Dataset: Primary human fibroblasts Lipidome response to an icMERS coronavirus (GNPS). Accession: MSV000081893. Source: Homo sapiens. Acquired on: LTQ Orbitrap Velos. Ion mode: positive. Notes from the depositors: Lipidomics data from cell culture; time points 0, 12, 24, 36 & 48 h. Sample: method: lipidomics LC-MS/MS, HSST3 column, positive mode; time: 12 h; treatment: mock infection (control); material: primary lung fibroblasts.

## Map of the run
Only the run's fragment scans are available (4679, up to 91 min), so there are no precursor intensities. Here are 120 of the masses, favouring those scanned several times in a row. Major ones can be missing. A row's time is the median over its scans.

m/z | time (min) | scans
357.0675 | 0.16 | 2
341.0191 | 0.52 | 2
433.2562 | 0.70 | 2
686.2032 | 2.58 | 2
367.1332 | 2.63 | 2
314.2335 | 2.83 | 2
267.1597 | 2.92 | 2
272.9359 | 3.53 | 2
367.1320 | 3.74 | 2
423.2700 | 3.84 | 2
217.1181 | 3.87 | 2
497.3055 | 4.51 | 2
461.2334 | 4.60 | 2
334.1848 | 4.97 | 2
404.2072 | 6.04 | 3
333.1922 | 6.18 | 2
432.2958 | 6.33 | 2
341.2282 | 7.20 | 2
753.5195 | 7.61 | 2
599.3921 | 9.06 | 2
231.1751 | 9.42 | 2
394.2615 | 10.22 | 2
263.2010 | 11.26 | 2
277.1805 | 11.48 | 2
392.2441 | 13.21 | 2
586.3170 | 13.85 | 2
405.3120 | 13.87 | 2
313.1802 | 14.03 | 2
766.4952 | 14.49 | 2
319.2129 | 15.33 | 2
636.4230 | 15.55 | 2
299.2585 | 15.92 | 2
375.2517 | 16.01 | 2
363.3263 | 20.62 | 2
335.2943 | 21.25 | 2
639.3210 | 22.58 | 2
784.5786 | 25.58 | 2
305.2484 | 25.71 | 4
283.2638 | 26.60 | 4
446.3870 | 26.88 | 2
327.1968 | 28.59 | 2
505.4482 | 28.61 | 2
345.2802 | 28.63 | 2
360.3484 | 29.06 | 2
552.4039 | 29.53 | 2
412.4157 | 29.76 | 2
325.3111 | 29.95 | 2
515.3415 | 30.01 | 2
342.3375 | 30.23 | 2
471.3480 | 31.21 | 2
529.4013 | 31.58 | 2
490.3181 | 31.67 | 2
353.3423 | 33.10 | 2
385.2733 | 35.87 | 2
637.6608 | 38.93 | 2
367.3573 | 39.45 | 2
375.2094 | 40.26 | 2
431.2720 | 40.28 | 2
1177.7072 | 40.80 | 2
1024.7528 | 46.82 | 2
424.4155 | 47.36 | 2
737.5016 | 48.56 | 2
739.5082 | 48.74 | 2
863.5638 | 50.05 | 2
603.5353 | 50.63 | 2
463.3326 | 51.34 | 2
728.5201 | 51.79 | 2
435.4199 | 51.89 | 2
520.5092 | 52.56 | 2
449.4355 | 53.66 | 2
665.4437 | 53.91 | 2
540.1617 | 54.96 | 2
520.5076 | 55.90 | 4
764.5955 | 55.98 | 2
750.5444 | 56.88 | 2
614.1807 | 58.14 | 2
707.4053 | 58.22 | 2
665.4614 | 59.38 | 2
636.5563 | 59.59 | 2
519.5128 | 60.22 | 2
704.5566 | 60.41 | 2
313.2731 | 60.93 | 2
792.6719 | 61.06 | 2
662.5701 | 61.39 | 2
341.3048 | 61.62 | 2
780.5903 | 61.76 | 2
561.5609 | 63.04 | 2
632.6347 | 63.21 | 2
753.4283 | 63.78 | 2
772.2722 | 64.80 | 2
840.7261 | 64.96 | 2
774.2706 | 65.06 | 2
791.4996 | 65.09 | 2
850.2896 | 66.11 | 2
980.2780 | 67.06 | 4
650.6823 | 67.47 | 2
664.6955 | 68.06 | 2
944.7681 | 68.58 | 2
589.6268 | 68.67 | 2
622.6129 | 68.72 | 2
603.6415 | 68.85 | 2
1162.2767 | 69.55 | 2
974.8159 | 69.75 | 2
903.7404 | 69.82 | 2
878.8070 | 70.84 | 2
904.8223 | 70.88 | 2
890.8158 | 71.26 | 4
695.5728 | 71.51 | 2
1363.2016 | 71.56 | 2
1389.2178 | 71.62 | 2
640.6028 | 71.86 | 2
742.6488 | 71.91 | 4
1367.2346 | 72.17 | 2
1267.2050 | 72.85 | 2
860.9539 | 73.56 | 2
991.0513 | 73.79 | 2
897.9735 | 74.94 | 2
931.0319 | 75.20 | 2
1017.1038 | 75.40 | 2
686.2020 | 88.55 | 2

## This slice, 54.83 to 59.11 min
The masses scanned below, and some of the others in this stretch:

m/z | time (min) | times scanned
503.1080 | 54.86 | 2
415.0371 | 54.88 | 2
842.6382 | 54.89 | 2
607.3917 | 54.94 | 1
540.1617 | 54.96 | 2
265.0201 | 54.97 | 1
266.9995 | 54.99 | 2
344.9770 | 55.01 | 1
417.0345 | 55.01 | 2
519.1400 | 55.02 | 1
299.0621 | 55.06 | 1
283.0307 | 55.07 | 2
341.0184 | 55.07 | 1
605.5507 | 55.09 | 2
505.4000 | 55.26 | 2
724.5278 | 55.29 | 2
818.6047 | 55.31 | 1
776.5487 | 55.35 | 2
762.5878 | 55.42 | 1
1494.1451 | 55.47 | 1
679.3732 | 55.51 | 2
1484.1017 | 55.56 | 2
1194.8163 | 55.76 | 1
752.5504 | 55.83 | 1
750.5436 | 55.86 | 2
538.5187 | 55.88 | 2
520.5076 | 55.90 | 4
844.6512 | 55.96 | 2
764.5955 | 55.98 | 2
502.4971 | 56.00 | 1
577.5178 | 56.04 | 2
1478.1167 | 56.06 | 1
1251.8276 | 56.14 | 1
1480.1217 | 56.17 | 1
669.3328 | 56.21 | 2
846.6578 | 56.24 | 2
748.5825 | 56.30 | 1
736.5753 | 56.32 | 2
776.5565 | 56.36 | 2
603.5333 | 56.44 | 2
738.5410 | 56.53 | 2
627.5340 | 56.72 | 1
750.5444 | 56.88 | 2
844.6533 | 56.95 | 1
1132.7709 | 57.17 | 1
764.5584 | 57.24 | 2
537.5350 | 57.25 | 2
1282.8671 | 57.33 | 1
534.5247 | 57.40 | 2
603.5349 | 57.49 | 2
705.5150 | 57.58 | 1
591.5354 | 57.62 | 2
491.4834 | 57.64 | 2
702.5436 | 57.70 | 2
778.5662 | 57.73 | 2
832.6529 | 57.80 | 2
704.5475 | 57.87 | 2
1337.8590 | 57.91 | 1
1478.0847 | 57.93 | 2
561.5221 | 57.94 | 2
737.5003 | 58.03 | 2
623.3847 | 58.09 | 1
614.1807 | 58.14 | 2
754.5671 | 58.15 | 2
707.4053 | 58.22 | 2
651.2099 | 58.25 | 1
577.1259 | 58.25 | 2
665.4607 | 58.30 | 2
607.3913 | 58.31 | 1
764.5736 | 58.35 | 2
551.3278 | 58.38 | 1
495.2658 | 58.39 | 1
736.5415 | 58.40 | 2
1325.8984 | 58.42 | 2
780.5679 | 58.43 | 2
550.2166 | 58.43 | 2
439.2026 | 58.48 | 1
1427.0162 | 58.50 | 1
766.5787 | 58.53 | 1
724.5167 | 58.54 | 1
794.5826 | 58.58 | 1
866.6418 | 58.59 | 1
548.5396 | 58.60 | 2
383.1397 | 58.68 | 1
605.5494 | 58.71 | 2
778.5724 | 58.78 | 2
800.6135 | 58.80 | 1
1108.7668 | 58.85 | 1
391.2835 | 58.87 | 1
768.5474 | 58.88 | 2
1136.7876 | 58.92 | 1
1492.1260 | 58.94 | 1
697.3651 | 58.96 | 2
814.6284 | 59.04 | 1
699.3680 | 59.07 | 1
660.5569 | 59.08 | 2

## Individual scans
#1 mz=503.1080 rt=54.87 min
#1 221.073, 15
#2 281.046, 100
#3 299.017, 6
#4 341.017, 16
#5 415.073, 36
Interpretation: Reads as siloxane background ion. This scan alone may not settle the call. Confidence 0.93.

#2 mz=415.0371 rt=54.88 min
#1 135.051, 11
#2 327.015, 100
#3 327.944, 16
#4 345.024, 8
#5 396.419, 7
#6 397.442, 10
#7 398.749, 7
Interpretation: Reads as inorganic or metal-containing ion. This scan alone may not settle the call. Confidence 0.77.

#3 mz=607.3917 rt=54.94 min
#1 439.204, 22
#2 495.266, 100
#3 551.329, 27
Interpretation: Likely formula C38H55O4P ([M+H]+, ion C38H56O4P+). Confidence 0.88. Likely class: Organic phosphoric acids and derivatives.
Peak formulas, by exact mass: 439.204 C26H32O4P+; 495.266 C30H40O4P+; 551.329 C34H48O4P+ (C4H8 lost)
Chance of each structure for C38H55O4P [M+H]+: 0.16 CC(C)(C)c1ccc(OP(=O)(Oc2ccc(C(C)(C)C)cc2C(C)(C)C)Oc2ccc(C(C)(C)C)cc2C(C)(C)C)cc1 (in silico); 0.04 (2-tert-butylphenyl) bis(2,4-ditert-butylphenyl) phosphate, CC(C)(C)c1ccc(OP(=O)(Oc2ccccc2C(C)(C)C)Oc2ccc(C(C)(C)C)cc2C(C)(C)C)c(C(C)(C)C)c1; 0.80 none of these

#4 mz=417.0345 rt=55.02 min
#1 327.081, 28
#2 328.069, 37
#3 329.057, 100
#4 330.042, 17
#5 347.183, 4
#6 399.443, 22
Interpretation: Reads as inorganic or metal-containing ion. This scan alone may not settle the call. Confidence 0.78.

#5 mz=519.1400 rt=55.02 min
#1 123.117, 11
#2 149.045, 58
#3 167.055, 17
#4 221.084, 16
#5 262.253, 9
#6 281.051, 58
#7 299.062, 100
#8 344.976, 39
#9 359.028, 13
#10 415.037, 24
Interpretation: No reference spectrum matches. Formula: undetermined. Small ions: 123.117 C9H15+.

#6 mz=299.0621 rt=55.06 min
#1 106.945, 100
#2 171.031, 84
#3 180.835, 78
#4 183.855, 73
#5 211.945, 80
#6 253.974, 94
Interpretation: [M+H]+ of C12H15N2O3PS; best candidate, uncertain: Quinalphos, CCOP(=S)(OCC)Oc1cnc2ccccc2n1.

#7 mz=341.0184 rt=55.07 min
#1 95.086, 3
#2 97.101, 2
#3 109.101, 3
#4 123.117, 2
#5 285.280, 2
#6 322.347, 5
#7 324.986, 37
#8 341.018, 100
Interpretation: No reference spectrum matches. Formula candidates: C10H15O9P2+, score 0.35. Small ions: 109.101 C8H13+, 95.086 C7H11+.

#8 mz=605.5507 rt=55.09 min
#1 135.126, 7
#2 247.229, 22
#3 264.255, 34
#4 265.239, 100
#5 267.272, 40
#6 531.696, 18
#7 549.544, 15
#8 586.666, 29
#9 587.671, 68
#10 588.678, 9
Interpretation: Ion formula C39H73O4+; adduct and structure open. This scan alone may not settle the call.

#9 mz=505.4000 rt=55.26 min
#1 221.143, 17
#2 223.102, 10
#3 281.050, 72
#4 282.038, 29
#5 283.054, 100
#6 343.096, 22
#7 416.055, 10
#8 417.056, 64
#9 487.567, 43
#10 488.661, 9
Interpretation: Reads as siloxane background ion. This scan alone may not settle the call. Confidence 0.93.

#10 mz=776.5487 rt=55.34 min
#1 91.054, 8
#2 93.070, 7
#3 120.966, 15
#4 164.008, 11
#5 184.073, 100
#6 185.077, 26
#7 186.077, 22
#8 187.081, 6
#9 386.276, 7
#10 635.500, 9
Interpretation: Tentative composition C45H77NO7P+. The selected precursor is its M+2 isotope peak. Confidence 0.59.

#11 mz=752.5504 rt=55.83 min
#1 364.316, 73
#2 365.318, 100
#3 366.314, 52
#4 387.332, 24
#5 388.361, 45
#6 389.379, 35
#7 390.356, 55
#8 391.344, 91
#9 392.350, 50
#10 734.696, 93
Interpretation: Tentative composition C43H77NO7P+. The selected precursor is its M+2 isotope peak. Confidence 0.74.

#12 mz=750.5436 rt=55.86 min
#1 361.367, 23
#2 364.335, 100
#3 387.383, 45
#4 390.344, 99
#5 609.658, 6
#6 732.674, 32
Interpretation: Ion formula C43H77NO7P+; adduct and structure open. This scan alone may not settle the call.

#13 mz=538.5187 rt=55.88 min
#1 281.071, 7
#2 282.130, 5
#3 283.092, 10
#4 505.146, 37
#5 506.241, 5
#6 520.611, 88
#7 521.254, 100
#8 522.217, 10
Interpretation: Tentative composition C34H68NO3+. This scan alone may not settle the call. Some main peaks are unassigned, so the spectrum may be mixed.

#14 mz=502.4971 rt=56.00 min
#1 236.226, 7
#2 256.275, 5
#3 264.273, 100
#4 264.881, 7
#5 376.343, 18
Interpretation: Tentative composition C34H64NO+. This ion alone may not settle the call. Some main peaks are unassigned, so the spectrum may be mixed.

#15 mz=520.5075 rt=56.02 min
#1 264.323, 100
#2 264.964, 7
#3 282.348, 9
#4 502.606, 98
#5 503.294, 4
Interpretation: Ion formula C34H66NO2+; adduct and structure open. This scan alone may not settle the call. Some main peaks are unassigned, so the spectrum may be mixed.

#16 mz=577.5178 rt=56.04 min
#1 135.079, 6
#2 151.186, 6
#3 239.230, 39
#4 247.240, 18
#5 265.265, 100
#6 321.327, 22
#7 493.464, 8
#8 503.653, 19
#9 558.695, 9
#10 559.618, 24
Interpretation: Ion formula C37H69O4+; adduct and structure open. This scan alone may not settle the call.

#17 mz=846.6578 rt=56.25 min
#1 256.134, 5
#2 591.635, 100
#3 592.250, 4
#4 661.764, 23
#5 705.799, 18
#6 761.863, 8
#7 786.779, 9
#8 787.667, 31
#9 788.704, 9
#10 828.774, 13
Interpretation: Tentative composition C54H88NO6+. This scan alone may not settle the call. Confidence 0.73.
Peak formulas, by exact mass: 256.134 C16H18NO2+

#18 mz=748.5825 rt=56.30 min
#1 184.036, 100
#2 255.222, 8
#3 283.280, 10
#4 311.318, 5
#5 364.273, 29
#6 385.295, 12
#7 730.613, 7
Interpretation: Tentative composition C41H83NO8P+. Confidence 0.74. Likely class: Glycerophospholipids. This scan alone may not settle the call.
Peak formulas, by exact mass: 184.036 C4H11NO5P+; 385.295 C22H41O5+

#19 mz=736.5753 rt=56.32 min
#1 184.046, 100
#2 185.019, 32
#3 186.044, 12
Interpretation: Tentative composition C43H78NO8+. This scan alone may not settle the call. Confidence 0.66.
Peak formulas, by exact mass: 184.046 C4H10NO7+

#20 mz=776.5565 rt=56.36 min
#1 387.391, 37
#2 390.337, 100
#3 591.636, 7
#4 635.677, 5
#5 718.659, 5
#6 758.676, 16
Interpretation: Ion formula C45H79NO7P+; adduct and structure open. Confidence 0.98. Likely class: Glycerophospholipids. This scan alone may not settle the call.
Peak formulas, by exact mass: 390.337 C25H44NO2+

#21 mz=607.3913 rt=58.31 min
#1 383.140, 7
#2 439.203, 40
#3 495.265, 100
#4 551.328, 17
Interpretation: Likely formula C38H55O4P ([M+H]+, ion C38H56O4P+). Confidence 0.88. Likely class: Organic phosphoric acids and derivatives.
Peak formulas, by exact mass: 383.140 C22H24O4P+; 439.203 C26H32O4P+; 495.265 C30H40O4P+; 551.328 C34H48O4P+ (C4H8 lost)
Chance of each structure for C38H55O4P [M+H]+: 0.16 CC(C)(C)c1ccc(OP(=O)(Oc2ccc(C(C)(C)C)cc2C(C)(C)C)Oc2ccc(C(C)(C)C)cc2C(C)(C)C)cc1 (in silico); 0.04 (2-tert-butylphenyl) bis(2,4-ditert-butylphenyl) phosphate, CC(C)(C)c1ccc(OP(=O)(Oc2ccccc2C(C)(C)C)Oc2ccc(C(C)(C)C)cc2C(C)(C)C)c(C(C)(C)C)c1; 0.80 none of these

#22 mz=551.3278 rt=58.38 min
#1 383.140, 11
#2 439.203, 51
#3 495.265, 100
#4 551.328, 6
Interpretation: Tentatively bis(2,4-ditert-butylphenyl) phenyl phosphate, CC(C)(C)c1ccc(OP(=O)(Oc2ccccc2)Oc2ccc(C(C)(C)C)cc2C(C)(C)C)c(C(C)(C)C)c1 or a related isomer (C34H47O4P, [M+H]+). Confidence 0.52. Likely class: Organic phosphoric acids and derivatives.
Peak formulas, by exact mass: 383.140 C22H24O4P+; 439.203 C26H32O4P+; 495.265 C30H40O4P+ (C4H8 lost); 551.328 C34H48O4P+ precursor
Chance of each structure for C34H47O4P [M+H]+: 0.35 bis(2,4-ditert-butylphenyl) phenyl phosphate, CC(C)(C)c1ccc(OP(=O)(Oc2ccccc2)Oc2ccc(C(C)(C)C)cc2C(C)(C)C)c(C(C)(C)C)c1; 0.65 none of these

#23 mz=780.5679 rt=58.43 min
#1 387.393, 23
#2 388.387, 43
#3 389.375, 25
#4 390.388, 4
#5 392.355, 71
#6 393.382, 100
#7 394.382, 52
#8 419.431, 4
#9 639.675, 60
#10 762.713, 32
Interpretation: Tentative composition C43H84KNO6P+. This ion alone may not settle the call. Some main peaks are unassigned, so the spectrum may be mixed.

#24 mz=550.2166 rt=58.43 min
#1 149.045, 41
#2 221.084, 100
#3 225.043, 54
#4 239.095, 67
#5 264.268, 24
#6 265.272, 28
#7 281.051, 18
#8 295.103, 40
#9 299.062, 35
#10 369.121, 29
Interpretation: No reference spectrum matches. Formula: undetermined.

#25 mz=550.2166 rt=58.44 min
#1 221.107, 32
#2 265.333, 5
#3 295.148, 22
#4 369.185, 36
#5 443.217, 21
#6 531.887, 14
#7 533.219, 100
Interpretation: Reads as siloxane background ion. This scan alone may not settle the call. Confidence 0.93.

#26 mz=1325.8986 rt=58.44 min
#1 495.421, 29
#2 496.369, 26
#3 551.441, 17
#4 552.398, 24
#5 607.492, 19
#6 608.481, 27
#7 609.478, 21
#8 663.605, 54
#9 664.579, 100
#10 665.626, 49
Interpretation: Tentative composition C84H127O8P2+. This ion alone may not settle the call. Some main peaks are unassigned, so the spectrum may be mixed.

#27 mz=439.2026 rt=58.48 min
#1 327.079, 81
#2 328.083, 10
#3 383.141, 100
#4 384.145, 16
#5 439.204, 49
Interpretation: Likely formula C26H31O4P ([M+H]+, ion C26H32O4P+). Confidence 0.78.
Peak formulas, by exact mass: 327.079 C18H16O4P+; 383.141 C22H24O4P+ (C4H8 lost); 439.204 C26H32O4P+ precursor

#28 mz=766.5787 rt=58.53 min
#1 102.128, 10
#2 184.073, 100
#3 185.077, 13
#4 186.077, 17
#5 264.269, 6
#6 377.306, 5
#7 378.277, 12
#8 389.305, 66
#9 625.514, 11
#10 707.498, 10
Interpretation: Tentative composition C44H81NO7P+. Confidence 0.51.
Peak formulas, by exact mass: 102.128 C6H16N+; 184.073 C5H15NO4P+; 264.269 C18H34N+; 377.306 C24H41O3+; 378.277 C19H41NO4P+; 389.305 C25H41O3+; 707.498 C41H72O7P+ (C3H9N lost)

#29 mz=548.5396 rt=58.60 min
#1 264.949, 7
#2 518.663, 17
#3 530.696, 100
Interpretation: Ion formula C36H70NO2+; adduct and structure open. This scan alone may not settle the call. Some main peaks are unassigned, so the spectrum may be mixed.

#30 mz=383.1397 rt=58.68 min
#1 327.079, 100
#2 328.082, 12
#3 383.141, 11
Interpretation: Tentatively (2-tert-butylphenyl) diphenyl phosphate, CC(C)(C)c1ccccc1OP(=O)(Oc1ccccc1)Oc1ccccc1 or a related isomer (C22H23O4P, [M+H]+). Confidence 0.51.
Peak formulas, by exact mass: 327.079 C18H16O4P+ (C4H8 lost); 383.141 C22H24O4P+ precursor
Chance of each structure for C22H23O4P [M+H]+: 0.16 (2-tert-butylphenyl) diphenyl phosphate, CC(C)(C)c1ccccc1OP(=O)(Oc1ccccc1)Oc1ccccc1; 0.16 (4-tert-butylphenyl) diphenyl phosphate, CC(C)(C)c1ccc(OP(=O)(Oc2ccccc2)Oc2ccccc2)cc1; 0.68 none of these

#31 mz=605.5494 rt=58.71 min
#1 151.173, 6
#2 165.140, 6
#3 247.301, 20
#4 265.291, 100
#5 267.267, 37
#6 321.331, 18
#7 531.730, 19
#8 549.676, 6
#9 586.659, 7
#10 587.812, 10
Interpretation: Ion formula C39H73O4+; adduct and structure open. This scan alone may not settle the call.

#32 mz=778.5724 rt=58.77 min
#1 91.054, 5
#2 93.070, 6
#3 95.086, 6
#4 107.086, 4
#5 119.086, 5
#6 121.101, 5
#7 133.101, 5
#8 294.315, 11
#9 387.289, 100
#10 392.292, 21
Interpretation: Tentative composition C45H81NO7P+. This scan alone may not settle the call. Confidence 0.55.
Peak formulas, by exact mass: 91.054 C7H7+; 93.070 C7H9+; 95.086 C7H11+; 107.086 C8H11+; 119.086 C9H11+; 121.101 C9H13+; 133.101 C10H13+; 294.315 C20H40N+; 387.289 C25H39O3+

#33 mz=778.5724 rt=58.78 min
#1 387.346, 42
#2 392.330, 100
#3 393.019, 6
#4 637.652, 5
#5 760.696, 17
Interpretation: Tentative composition C45H81NO7P+. This scan alone may not settle the call. Confidence 0.63.
Peak formulas, by exact mass: 387.346 C23H47O4+

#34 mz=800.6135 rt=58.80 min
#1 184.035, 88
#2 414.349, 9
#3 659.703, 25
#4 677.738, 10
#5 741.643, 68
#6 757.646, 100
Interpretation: Tentative composition C45H87NO8P+. This scan alone may not settle the call.

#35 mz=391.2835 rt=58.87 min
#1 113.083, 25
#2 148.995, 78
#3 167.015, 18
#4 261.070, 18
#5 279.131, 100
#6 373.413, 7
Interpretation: Tentative composition C24H39O4+. This scan alone may not settle the call. Some main peaks are unassigned, so the spectrum may be mixed.

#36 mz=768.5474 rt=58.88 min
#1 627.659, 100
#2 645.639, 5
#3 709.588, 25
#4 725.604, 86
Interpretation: Ion formula C41H80NNaO8P+; adduct and structure open. This scan alone may not settle the call. Some main peaks are unassigned, so the spectrum may be mixed.

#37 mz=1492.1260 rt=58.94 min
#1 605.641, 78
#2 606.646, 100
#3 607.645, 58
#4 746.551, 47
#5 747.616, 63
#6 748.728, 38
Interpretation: Tentative composition C82H161N2O16P2+. This ion alone may not settle the call. Some main peaks are unassigned, so the spectrum may be mixed.

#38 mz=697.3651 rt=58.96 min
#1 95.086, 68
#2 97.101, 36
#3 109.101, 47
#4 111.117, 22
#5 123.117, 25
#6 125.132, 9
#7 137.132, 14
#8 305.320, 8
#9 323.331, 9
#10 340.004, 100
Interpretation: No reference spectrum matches. Formula: undetermined. Small ions: 137.132 C10H17+, 125.132 C9H17+, 123.117 C9H15+, 111.117 C8H15+, 109.101 C8H13+, 97.101 C7H13+, 95.086 C7H11+.

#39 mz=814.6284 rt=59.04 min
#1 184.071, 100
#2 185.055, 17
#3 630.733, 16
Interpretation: Tentative composition C46H89NO8P+.

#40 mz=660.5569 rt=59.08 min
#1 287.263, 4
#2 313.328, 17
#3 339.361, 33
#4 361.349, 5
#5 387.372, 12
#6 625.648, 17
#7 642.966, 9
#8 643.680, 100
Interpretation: Ion formula C41H74NO5+; adduct and structure open. This scan alone may not settle the call. Some main peaks are unassigned, so the spectrum may be mixed.

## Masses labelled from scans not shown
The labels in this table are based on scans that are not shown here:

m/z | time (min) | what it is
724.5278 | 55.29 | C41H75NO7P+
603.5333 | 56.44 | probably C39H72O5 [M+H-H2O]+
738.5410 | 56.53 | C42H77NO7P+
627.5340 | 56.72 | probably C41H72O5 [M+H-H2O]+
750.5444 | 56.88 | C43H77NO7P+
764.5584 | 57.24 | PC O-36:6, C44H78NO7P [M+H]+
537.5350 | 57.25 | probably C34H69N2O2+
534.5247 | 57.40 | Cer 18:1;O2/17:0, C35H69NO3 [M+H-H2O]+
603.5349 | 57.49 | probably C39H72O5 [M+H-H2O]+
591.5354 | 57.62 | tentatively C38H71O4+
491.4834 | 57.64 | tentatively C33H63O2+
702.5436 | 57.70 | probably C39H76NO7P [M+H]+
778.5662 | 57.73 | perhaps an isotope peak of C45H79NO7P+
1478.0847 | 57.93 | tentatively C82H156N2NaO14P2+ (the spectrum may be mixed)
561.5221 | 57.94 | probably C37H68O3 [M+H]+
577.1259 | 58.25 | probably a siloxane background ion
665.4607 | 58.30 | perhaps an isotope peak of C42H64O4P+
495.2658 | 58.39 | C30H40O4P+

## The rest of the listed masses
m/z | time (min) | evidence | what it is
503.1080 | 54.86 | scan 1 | probably a siloxane background ion
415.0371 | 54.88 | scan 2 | probably an inorganic or metal-containing ion
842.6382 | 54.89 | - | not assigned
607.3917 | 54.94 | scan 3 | probably C38H55O4P [M+H]+
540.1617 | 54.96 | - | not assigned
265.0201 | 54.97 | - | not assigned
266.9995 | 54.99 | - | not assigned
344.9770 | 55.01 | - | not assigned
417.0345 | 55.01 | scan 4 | probably an inorganic or metal-containing ion
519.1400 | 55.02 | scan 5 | not assigned
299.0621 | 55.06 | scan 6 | tentatively Quinalphos, C12H15N2O3PS [M+H]+
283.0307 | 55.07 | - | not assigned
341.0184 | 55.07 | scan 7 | not assigned
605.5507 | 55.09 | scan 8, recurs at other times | probably C39H73O4+ (perhaps background, or a peak's tail)
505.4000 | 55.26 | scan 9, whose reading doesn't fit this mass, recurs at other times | not assigned (perhaps background, or a peak's tail)
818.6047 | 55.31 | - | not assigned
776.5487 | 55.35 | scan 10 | perhaps an isotope peak of C45H77NO7P+
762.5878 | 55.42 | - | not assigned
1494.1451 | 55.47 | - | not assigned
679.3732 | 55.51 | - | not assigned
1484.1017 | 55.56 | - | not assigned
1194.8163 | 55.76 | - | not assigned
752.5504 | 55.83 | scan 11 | perhaps an isotope peak of C43H77NO7P+
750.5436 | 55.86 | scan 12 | probably C43H77NO7P+
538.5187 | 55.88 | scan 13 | tentatively C34H68NO3+ (the spectrum may be mixed)
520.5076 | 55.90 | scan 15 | probably C34H66NO2+ (the spectrum may be mixed)
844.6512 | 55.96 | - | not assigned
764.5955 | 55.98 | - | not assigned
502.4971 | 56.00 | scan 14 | tentatively C34H64NO+ (the spectrum may be mixed)
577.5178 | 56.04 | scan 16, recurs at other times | probably C37H69O4+ (perhaps background, or a peak's tail)
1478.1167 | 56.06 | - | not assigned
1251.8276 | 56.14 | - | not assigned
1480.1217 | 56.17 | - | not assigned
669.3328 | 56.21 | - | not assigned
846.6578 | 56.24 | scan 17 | tentatively C54H88NO6+
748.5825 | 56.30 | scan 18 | tentatively C41H83NO8P+
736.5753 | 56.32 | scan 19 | tentatively C43H78NO8+
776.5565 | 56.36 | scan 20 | probably C45H79NO7P+
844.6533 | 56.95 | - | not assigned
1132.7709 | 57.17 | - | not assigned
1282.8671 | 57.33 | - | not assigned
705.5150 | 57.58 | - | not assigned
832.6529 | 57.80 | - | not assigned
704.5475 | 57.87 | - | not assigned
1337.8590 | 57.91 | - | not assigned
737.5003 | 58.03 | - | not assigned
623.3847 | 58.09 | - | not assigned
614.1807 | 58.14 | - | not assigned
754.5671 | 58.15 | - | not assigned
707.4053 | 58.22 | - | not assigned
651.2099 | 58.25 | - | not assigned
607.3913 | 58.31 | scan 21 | probably C38H55O4P [M+H]+
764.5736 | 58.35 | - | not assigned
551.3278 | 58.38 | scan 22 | tentatively bis(2,4-ditert-butylphenyl) phenyl phosphate or an isomer, C34H47O4P [M+H]+, usually a lab contaminant
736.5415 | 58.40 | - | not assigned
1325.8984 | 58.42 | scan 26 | tentatively C84H127O8P2+ (the spectrum may be mixed)
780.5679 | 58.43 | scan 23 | tentatively C43H84KNO6P+ (the spectrum may be mixed)
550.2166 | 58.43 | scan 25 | probably a siloxane background ion
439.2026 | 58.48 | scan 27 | probably C26H31O4P [M+H]+
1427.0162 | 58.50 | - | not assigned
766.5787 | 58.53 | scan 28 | tentatively C44H81NO7P+
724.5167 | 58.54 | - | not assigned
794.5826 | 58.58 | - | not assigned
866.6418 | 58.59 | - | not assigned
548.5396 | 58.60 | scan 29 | probably C36H70NO2+ (the spectrum may be mixed)
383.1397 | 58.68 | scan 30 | tentatively (2-tert-butylphenyl) diphenyl phosphate or an isomer, C22H23O4P [M+H]+, usually a lab contaminant
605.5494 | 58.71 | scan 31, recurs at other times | probably C39H73O4+ (perhaps background, or a peak's tail)
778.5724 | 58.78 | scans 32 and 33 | tentatively C45H81NO7P+
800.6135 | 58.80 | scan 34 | tentatively C45H87NO8P+
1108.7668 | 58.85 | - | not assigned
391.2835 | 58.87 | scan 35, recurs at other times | tentatively C24H39O4+ (the spectrum may be mixed) (perhaps background, or a peak's tail)
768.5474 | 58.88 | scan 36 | probably C41H80NNaO8P+ (the spectrum may be mixed)
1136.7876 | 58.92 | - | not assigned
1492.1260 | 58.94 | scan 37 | tentatively C82H161N2O16P2+ (the spectrum may be mixed)
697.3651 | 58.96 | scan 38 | not assigned
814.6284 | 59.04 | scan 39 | tentatively C46H89NO8P+
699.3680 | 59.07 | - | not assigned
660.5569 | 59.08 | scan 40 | probably C41H74NO5+ (the spectrum may be mixed)